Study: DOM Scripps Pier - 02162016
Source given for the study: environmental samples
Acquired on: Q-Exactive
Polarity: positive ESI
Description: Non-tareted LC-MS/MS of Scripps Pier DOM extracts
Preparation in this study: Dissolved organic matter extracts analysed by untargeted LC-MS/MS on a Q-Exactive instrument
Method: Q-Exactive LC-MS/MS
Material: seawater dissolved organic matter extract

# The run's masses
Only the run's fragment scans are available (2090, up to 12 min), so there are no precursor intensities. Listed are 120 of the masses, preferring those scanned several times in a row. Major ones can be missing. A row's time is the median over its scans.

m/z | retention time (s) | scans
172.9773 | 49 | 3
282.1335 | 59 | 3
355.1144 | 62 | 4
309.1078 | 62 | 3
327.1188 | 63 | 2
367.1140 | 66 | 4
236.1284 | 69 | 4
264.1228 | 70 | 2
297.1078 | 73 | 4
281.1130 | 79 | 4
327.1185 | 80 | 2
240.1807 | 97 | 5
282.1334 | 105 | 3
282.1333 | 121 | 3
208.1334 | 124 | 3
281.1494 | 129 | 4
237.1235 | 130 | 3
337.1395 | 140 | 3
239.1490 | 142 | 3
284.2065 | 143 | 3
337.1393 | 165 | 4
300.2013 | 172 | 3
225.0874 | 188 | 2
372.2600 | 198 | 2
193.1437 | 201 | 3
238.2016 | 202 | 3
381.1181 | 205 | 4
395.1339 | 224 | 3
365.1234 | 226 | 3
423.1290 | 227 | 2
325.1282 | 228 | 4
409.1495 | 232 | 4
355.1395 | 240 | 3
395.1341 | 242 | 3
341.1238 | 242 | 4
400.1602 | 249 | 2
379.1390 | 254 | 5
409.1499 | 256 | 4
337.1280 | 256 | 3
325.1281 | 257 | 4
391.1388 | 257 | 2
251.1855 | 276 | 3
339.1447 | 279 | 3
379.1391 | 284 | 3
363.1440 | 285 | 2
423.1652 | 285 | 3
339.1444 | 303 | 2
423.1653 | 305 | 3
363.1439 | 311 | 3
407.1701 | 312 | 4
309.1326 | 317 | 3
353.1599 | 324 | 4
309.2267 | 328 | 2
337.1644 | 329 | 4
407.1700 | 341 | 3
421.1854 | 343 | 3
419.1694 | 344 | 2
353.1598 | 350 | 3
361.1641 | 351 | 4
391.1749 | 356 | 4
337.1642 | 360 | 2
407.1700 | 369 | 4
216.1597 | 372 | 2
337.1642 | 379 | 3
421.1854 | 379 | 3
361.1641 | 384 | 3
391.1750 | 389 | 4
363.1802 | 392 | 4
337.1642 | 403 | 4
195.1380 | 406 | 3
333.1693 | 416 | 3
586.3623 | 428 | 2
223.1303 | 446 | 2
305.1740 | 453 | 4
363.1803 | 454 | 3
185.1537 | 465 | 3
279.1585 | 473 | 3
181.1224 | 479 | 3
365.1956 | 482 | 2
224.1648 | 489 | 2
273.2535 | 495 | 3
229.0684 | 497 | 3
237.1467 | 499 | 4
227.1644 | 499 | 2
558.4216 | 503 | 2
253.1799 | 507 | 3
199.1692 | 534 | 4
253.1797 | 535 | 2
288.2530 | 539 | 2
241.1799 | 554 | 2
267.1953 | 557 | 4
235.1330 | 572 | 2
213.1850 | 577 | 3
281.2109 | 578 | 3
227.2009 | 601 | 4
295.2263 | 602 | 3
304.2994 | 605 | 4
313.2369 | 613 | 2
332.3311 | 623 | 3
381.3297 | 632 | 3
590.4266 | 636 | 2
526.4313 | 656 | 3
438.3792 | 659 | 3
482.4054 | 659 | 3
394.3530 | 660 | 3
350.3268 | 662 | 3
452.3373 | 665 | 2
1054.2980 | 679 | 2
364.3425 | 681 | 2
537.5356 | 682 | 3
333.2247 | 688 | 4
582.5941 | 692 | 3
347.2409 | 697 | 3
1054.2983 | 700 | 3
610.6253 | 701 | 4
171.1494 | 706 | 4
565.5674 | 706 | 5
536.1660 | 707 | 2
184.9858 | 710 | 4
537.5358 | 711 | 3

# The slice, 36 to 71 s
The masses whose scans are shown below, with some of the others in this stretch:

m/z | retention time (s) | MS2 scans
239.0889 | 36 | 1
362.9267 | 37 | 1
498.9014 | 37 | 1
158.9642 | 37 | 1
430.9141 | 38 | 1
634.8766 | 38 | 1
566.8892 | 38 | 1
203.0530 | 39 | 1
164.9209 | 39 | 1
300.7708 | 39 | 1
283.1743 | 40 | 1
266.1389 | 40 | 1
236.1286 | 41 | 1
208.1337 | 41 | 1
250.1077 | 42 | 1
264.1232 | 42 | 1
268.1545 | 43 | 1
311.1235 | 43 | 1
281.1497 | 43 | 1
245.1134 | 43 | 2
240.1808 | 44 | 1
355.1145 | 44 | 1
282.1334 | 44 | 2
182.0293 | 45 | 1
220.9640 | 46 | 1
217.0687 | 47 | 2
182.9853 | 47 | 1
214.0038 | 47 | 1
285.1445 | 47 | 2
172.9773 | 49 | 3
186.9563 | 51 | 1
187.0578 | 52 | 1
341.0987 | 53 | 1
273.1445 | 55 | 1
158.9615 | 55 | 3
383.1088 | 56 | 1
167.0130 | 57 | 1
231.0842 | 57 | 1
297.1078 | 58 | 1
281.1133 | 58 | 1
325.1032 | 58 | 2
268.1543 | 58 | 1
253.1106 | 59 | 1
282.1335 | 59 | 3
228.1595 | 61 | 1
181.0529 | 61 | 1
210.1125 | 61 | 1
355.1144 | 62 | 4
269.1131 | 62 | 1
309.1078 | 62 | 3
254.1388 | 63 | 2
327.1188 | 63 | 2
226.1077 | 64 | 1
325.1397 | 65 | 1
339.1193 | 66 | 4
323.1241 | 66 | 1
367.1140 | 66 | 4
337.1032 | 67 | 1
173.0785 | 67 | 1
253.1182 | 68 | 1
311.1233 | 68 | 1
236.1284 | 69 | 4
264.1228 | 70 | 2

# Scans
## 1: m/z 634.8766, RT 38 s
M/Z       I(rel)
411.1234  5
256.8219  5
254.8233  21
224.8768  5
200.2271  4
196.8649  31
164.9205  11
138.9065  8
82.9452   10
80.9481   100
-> Reads as salt cluster ion.

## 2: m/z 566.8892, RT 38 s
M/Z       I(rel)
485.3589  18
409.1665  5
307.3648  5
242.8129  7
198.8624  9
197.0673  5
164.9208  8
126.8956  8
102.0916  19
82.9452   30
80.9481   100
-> Reads as salt cluster ion.

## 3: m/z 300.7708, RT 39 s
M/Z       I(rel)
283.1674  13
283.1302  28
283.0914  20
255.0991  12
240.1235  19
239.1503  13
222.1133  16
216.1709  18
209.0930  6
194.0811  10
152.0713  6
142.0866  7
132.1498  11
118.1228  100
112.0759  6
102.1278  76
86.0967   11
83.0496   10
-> Fragments with one fitting formula: 86.0967 C5H12N+, 83.0496 C5H7O+. No formula scored well. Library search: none.

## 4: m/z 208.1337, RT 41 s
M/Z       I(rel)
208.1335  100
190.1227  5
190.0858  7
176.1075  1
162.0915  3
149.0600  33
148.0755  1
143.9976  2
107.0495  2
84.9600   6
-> Composition C12H18NO2+; not identified further.
Fragment ions: 107.0495 C7H7O+; 148.0755 C9H10NO+ (C3H8O lost); 149.0600 C9H9O2+ (C3H9N lost); 162.0915 C10H12NO+ (C2H6O lost); 176.1075 C11H14NO+ (CH4O lost); 190.1227 C12H16NO+ (H2O lost); 208.1335 C12H18NO2+ (precursor)

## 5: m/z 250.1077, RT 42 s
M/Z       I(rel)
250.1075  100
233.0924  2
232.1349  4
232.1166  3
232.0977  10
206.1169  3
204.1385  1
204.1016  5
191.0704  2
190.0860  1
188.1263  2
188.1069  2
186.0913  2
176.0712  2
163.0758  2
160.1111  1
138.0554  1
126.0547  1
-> Composition C13H16NO4+; not identified further.
Fragment ions: 126.0547 C6H8NO2+; 138.0554 C7H8NO2+; 163.0758 C10H11O2+ (C3H5NO2 lost); 176.0712 C10H10NO2+ (C3H6O2 lost); 186.0913 C12H12NO+ (CH2O2 + H2O lost); 188.1069 C12H14NO+ (CH2O3 lost); 190.0860 C11H12NO2+ (C2H4O2 lost); 191.0704 C11H11O3+ (C2H5NO lost); 204.1016 C12H14NO2+ (CH2O2 lost); 232.0977 C13H14NO3+ (H2O lost); 250.1075 C13H16NO4+ (precursor)

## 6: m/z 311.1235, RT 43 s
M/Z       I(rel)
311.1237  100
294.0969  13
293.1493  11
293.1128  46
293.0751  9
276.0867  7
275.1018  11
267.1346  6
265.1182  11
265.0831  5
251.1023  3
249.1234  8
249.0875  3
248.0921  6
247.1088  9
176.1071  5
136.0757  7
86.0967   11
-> Likely formula C14H18N2O6 ([M+H]+, ion C14H19N2O6+).
Fragment ions: 86.0967 C5H12N+; 136.0757 C8H10NO+; 176.1071 C11H14NO+; 247.1088 C13H15N2O3+ (CH2O2 + H2O lost); 248.0921 C13H14NO4+ (CH5NO2 lost); 249.0875 C12H13N2O4+ (C2H6O2 lost); 249.1234 C13H17N2O3+ (CH2O3 lost); 251.1023 C12H15N2O4+ (C2H4O2 lost); 265.0831 C12H13N2O5+ (C2H6O lost); 265.1182 C13H17N2O4+ (CH2O2 lost); 267.1346 C13H19N2O4+ (CO2 lost); 276.0867 C14H14NO5+ (H2O + NH3 lost); 293.1128 C14H17N2O5+ (H2O lost); 294.0969 C14H16NO6+ (NH3 lost); 311.1237 C14H19N2O6+ (precursor)

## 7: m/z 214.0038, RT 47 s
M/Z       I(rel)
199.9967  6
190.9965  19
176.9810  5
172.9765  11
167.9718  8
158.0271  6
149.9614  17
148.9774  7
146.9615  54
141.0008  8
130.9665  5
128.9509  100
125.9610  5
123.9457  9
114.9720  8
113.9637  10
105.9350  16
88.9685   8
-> Reads as inorganic or metal-containing ion.

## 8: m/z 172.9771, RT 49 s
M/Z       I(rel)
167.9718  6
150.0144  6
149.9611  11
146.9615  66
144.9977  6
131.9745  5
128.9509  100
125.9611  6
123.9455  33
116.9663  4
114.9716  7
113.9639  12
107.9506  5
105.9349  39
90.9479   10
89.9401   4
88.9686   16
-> Reads as inorganic or metal-containing ion.

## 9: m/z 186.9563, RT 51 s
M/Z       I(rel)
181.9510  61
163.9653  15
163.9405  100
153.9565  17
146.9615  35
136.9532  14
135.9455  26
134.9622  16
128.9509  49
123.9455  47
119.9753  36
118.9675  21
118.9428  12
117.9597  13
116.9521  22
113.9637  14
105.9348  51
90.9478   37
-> Reads as inorganic or metal-containing ion.

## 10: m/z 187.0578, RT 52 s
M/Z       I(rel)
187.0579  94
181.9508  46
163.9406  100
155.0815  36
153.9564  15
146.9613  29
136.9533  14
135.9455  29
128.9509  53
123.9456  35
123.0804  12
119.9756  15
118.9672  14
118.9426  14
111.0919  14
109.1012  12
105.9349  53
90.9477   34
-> Ion formula probably C6H12NaO5+. A better scan would help confirm this. Some main peaks are unassigned, so the spectrum may be mixed.

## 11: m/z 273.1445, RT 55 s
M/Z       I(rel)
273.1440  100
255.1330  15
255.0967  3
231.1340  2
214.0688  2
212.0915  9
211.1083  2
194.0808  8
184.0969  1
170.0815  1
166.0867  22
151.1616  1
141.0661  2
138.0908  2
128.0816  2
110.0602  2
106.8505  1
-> Composition C12H21N2O5+; not identified further.
Fragment ions: 110.0602 C6H8NO+; 138.0908 C8H12NO+; 141.0661 C6H9N2O2+; 166.0867 C9H12NO2+; 170.0815 C8H12NO3+; 184.0969 C9H14NO3+ (C3H7NO2 lost); 194.0808 C10H12NO3+; 211.1083 C10H15N2O3+ (C2H6O2 lost); 212.0915 C10H14NO4+ (C2H7NO lost); 231.1340 C10H19N2O4+ (C2H2O lost); 273.1440 C12H21N2O5+ (precursor)

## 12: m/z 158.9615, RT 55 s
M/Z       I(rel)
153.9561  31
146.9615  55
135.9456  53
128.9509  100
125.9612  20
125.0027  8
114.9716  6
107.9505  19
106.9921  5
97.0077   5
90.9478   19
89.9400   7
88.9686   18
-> Reads as salt cluster ion.

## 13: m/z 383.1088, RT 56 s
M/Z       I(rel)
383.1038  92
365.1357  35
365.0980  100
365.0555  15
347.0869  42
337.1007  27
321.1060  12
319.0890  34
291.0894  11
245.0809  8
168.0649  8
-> Neutral losses: H2O to 365.0980, 2 H2O to 347.0869. No formula scored well. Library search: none.

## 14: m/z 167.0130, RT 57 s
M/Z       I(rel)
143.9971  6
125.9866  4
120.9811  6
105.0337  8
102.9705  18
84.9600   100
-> Reads as inorganic or metal-containing ion.

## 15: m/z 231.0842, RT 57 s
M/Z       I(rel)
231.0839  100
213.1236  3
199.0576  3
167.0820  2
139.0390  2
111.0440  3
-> Ion formula probably C8H16NaO6+.
Candidates for C8H16O6 [M+Na]+, with the chance of each: 2-(hydroxymethyl)-4,6-dimethoxyoxane-3,5-diol, COC1OC(CO)C(O)C(OC)C1O (0.09); .alpha.-Methyl 4-methylmannoside, COC1OC(CO)C(OC)C(O)C1O (0.06); 2-(hydroxymethyl)-5,6-dimethoxyoxane-3,4-diol, COC1OC(CO)C(O)C(O)C1OC (0.05); 2-(1-hydroxyethyl)-6-methoxyoxane-3,4,5-triol, COC1OC(C(C)O)C(O)C(O)C1O (0.03); other (0.77)
Fragment ions: 111.0440 C6H7O2+; 139.0390 C7H7O3+; 199.0576 C7H12NaO5+ (CH4O lost); 231.0839 C8H16NaO6+ (precursor)

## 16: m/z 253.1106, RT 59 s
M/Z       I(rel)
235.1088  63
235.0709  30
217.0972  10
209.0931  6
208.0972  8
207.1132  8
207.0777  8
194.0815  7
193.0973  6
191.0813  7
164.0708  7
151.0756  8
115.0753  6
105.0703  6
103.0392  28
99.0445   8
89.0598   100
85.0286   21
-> Fragments with one fitting formula: 105.0703 C8H9+, 103.0392 C4H7O3+, 89.0598 C4H9O2+. No formula scored well. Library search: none.

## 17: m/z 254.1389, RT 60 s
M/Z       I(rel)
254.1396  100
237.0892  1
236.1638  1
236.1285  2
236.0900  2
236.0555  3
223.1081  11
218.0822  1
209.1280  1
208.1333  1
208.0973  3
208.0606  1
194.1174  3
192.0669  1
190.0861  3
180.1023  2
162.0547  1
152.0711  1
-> Ion formula probably C13H20NO4+. Another ion of the same compound would help confirm this.

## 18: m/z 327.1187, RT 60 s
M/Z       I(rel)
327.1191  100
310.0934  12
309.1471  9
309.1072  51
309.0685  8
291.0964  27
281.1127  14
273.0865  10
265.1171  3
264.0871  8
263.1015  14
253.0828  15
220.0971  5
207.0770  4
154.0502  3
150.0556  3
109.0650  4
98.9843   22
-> Composition C14H19N2O7+; not identified further.
Fragment ions: 109.0650 C7H9O+; 150.0556 C8H8NO2+; 154.0502 C7H8NO3+; 207.0770 C10H11N2O3+; 220.0971 C12H14NO3+; 253.0828 C11H13N2O5+ (C3H6O2 lost); 264.0871 C13H14NO5+ (CH5NO2 lost); 273.0865 C14H13N2O4+ (3 H2O lost); 281.1127 C13H17N2O5+ (CH2O2 lost); 309.1072 C14H17N2O6+ (H2O lost); 310.0934 C14H16NO7+ (NH3 lost); 327.1191 C14H19N2O7+ (precursor)

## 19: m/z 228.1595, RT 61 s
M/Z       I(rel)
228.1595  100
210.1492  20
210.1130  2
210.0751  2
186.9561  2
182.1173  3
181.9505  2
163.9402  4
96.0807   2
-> Composition C12H22NO3+; not identified further.
Fragment ions: 96.0807 C6H10N+; 182.1173 C10H16NO2+ (C2H6O lost); 210.1492 C12H20NO2+ (H2O lost); 228.1595 C12H22NO3+ (precursor)

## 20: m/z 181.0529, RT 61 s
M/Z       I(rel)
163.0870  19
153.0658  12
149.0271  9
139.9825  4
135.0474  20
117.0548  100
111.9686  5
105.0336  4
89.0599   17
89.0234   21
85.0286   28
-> Likely formula C6H12O4S ([M+H]+, ion C6H13O4S+).
Fragment ions: 85.0286 C4H5O2+; 89.0234 C3H5O3+ (C3H8OS lost); 89.0599 C4H9O2+ (C2H4O2S lost); 117.0548 C5H9O3+ (CH4OS lost); 135.0474 C5H11O2S+ (CH2O2 lost); 149.0271 C5H9O3S+ (CH4O lost)

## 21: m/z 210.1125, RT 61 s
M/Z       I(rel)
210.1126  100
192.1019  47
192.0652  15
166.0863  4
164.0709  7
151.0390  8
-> Composition C11H16NO3+; not identified further.
Fragment ions: 151.0390 C8H7O3+ (C3H9N lost); 164.0709 C9H10NO2+ (C2H6O lost); 166.0863 C9H12NO2+ (C2H4O lost); 192.1019 C11H14NO2+ (H2O lost); 210.1126 C11H16NO3+ (precursor)

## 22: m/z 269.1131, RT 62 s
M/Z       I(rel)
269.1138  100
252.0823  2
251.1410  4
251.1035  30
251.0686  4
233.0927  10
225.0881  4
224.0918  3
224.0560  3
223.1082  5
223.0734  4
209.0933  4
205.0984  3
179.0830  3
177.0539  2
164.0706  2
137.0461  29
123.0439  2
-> Ion formula probably C12H17N2O5+.
Fragment ions: 123.0439 C7H7O2+; 164.0706 C9H10NO2+; 205.0984 C11H13N2O2+ (CH2O2 + H2O lost); 209.0933 C10H13N2O3+ (C2H4O2 lost); 223.1082 C11H15N2O3+ (CH2O2 lost); 224.0560 C10H10NO5+ (C2H7N lost); 224.0918 C11H14NO4+ (CH3NO lost); 225.0881 C10H13N2O4+ (C2H4O lost); 233.0927 C12H13N2O3+ (2 H2O lost); 251.1035 C12H15N2O4+ (H2O lost); 269.1138 C12H17N2O5+ (precursor)

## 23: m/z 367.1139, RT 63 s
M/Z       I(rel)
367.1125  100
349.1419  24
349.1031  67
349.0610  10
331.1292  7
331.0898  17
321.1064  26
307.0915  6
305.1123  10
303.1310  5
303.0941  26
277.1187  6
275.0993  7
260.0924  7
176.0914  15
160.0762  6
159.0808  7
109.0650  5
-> Composition C16H19N2O8+; not identified further. A better scan would help confirm this.
Fragment ions: 109.0650 C7H9O+; 159.0808 C11H11O+; 160.0762 C10H10NO+; 176.0914 C7H14NO4+; 260.0924 C14H14NO4+; 277.1187 C14H17N2O4+ (C2H2O4 lost); 303.0941 C12H17NO8+•; 305.1123 C15H17N2O5+ (CH2O3 lost); 349.1031 C16H17N2O7+ (H2O lost); 367.1125 C16H19N2O8+ (precursor)

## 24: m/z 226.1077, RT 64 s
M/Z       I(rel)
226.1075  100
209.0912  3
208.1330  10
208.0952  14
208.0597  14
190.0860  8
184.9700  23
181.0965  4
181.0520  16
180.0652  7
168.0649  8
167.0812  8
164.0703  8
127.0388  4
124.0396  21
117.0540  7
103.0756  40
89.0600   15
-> Ion formula probably C11H16NO4+.
Fragment ions: 89.0600 C4H9O2+; 103.0756 C5H11O2+; 117.0540 C5H9O3+; 124.0396 C6H6NO2+; 127.0388 C6H7O3+ (C5H9NO lost); 164.0703 C9H10NO2+ (C2H6O2 lost); 168.0649 C8H10NO3+ (C3H6O lost); 180.0652 C9H10NO3+ (C2H6O lost); 190.0860 C11H12NO2+ (2 H2O lost); 226.1075 C11H16NO4+ (precursor)

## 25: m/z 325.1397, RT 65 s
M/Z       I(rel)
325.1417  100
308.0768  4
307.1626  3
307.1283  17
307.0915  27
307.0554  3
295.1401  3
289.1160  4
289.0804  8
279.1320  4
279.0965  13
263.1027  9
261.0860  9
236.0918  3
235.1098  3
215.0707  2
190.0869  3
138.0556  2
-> Ion formula probably C15H21N2O6+. A better scan would help confirm this.

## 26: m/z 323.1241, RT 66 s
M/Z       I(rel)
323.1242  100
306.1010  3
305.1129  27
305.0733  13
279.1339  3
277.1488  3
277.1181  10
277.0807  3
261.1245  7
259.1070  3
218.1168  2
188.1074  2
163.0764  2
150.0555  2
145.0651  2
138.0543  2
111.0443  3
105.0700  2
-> Likely formula C15H18N2O6 ([M+H]+, ion C15H19N2O6+).
Fragment ions: 105.0700 C8H9+; 111.0443 C6H7O2+; 138.0543 C7H8NO2+; 145.0651 C10H9O+; 150.0555 C8H8NO2+; 163.0764 C10H11O2+; 188.1074 C12H14NO+; 259.1070 C14H15N2O3+ (CH2O2 + H2O lost); 261.1245 C14H17N2O3+ (CH2O3 lost); 277.1181 C14H17N2O4+ (CH2O2 lost); 279.1339 C14H19N2O4+ (CO2 lost); 305.1129 C15H17N2O5+ (H2O lost); 323.1242 C15H19N2O6+ (precursor)

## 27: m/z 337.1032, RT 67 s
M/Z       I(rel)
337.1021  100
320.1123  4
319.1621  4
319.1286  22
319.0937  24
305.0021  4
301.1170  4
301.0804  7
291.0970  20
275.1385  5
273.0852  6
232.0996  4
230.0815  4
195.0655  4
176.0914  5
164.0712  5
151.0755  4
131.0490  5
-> Composition C15H17N2O7+; not identified further. Another ion of the same compound would help confirm this.
Fragment ions: 131.0490 C9H7O+; 151.0755 C9H11O2+; 164.0712 C9H10NO2+; 195.0655 C10H11O4+; 230.0815 C13H12NO3+; 273.0852 C11H15NO7+•; 291.0970 C14H15N2O5+ (CH2O2 lost); 319.0937 C15H15N2O6+ (H2O lost); 337.1021 C15H17N2O7+ (precursor)

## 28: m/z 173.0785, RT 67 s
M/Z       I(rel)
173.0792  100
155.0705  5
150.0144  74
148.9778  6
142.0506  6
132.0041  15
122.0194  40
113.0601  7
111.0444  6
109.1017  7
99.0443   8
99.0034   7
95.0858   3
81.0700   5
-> Ion formula probably C6H14NaO4+. Some main peaks are unassigned, so the spectrum may be mixed.

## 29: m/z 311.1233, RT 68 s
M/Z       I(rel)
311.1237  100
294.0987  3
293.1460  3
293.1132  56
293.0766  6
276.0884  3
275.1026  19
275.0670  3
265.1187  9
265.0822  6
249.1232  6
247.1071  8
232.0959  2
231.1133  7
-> Likely formula C14H18N2O6 ([M+H]+, ion C14H19N2O6+).
Candidates for C14H18N2O6 [M+H]+, with the chance of each: O=C(O)CCCNC1=CC(=O)C(NCCCC(=O)O)=CC1=O (0.14); O=C(O)CCCCNC=CC1=CC(C(=O)O)=NC(C(=O)O)C1 (in silico) (0.06); other (0.80)
Fragment ions: 231.1133 C13H15N2O2+ (CH4O4 lost); 247.1071 C13H15N2O3+ (CH2O2 + H2O lost); 249.1232 C13H17N2O3+ (CH2O3 lost); 265.0822 C12H13N2O5+ (C2H6O lost); 265.1187 C13H17N2O4+ (CH2O2 lost); 275.1026 C14H15N2O4+ (2 H2O lost); 276.0884 C14H14NO5+ (H2O + NH3 lost); 293.1132 C14H17N2O5+ (H2O lost); 294.0987 C14H16NO6+ (NH3 lost); 311.1237 C14H19N2O6+ (precursor)

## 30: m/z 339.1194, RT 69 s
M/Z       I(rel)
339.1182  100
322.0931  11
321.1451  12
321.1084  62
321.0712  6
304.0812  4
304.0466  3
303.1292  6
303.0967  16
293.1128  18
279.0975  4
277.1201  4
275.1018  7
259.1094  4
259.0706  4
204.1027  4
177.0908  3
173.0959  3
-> Likely formula C15H18N2O7 ([M+H]+, ion C15H19N2O7+). Class: Carboxylic acids and derivatives.
Fragment ions: 173.0959 C12H13O+; 177.0908 C11H13O2+; 204.1027 C12H14NO2+; 259.0706 C13H11N2O4+; 259.1094 C14H15N2O3+ (CH4O4 lost); 275.1018 C11H17NO7+•; 277.1201 C14H17N2O4+ (CH2O3 lost); 279.0975 C13H15N2O5+ (C2H4O2 lost); 293.1128 C14H17N2O5+ (CH2O2 lost); 303.0967 C15H15N2O5+ (2 H2O lost); 304.0812 C15H14NO6+ (H2O + NH3 lost); 321.1084 C15H17N2O6+ (H2O lost); 322.0931 C15H16NO7+ (NH3 lost); 339.1182 C15H19N2O7+ (precursor)

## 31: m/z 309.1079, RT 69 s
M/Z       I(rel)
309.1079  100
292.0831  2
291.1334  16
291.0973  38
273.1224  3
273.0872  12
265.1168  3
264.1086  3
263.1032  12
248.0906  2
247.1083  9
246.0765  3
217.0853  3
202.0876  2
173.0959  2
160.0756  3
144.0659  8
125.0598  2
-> Likely formula C14H16N2O6 ([M+H]+, ion C14H17N2O6+).
Candidates for C14H16N2O6 [M+H]+, with the chance of each: Indicaxanthin, O=C([O-])C1=CC(=CC=[N+]2CCCC2C(=O)O)CC(C(=O)O)N1 (0.11); other (0.89)
Fragment ions: 125.0598 C7H9O2+; 144.0659 C6H10NO3+; 160.0756 C10H10NO+; 173.0959 C12H13O+; 202.0876 C12H12NO2+; 217.0853 C13H13O3+ (CH4N2O3 lost); 246.0765 C13H12NO4+ (CH5NO2 lost); 247.1083 C13H15N2O3+ (CH2O3 lost); 263.1032 C13H15N2O4+ (CH2O2 lost); 273.0872 C14H13N2O4+ (2 H2O lost); 291.0973 C14H15N2O5+ (H2O lost); 292.0831 C14H14NO6+ (NH3 lost); 309.1079 C14H17N2O6+ (precursor)

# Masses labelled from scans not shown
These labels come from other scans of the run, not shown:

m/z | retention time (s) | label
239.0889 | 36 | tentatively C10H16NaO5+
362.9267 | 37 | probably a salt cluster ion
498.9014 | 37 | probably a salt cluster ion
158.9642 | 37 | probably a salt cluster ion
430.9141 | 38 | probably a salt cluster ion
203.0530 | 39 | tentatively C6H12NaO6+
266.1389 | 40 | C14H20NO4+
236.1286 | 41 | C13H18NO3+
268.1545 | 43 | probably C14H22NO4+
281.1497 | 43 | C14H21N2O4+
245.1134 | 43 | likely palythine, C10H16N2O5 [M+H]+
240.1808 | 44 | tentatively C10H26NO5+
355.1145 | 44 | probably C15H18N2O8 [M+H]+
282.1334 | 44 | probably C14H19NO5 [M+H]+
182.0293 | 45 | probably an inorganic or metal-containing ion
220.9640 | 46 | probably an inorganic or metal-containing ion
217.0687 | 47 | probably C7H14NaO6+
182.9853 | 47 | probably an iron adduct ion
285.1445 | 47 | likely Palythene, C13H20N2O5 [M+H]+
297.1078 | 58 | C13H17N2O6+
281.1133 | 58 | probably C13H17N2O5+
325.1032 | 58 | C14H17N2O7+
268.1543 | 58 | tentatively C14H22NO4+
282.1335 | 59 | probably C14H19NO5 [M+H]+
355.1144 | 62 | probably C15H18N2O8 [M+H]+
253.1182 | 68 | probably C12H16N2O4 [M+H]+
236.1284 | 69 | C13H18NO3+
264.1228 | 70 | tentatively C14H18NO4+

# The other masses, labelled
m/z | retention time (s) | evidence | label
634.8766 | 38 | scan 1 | probably a salt cluster ion
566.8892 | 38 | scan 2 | probably a salt cluster ion
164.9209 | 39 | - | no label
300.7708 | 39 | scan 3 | no label
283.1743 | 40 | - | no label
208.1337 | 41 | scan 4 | C12H18NO2+
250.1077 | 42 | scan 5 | C13H16NO4+
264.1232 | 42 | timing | probably [M+H-H2O]+ of the molecule that gives 282.1334 (C14H19NO5)
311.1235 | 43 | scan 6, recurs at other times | probably C14H18N2O6 [M+H]+ (perhaps background, or a peak's tail)
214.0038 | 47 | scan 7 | probably an inorganic or metal-containing ion
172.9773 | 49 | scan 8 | probably an inorganic or metal-containing ion
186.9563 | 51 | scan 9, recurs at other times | probably an inorganic or metal-containing ion (perhaps background, or a peak's tail)
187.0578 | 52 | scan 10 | tentatively C6H12NaO5+ (the spectrum may be mixed)
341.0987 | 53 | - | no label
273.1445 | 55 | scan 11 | C12H21N2O5+
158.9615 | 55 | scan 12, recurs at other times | probably a salt cluster ion (perhaps background, or a peak's tail)
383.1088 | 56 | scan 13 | no label
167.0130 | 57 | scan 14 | probably an inorganic or metal-containing ion
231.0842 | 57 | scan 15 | tentatively C8H16NaO6+
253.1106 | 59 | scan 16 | no label
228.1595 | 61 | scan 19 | C12H22NO3+
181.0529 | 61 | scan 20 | probably C6H12O4S [M+H]+
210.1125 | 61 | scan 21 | C11H16NO3+
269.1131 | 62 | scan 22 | tentatively C12H17N2O5+
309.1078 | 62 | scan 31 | probably C14H16N2O6 [M+H]+
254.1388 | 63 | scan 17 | tentatively C13H20NO4+
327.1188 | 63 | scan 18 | C14H19N2O7+
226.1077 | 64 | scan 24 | tentatively C11H16NO4+
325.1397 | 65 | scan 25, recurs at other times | tentatively C15H21N2O6+ (perhaps background, or a peak's tail)
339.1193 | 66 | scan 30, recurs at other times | probably C15H18N2O7 [M+H]+ (perhaps background, or a peak's tail)
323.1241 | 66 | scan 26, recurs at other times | probably C15H18N2O6 [M+H]+ (perhaps background, or a peak's tail)
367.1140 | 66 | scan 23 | probably C16H19N2O8+
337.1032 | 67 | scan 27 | probably C15H17N2O7+
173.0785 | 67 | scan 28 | tentatively C6H14NaO4+ (the spectrum may be mixed)
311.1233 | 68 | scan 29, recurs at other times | probably C14H18N2O6 [M+H]+ (perhaps background, or a peak's tail)

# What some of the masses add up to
- At 44 s, 2 masses probably come from one molecule, C14H19NO5: 282.1334 [M+H]+ and 264.1232 [M+H-H2O]+.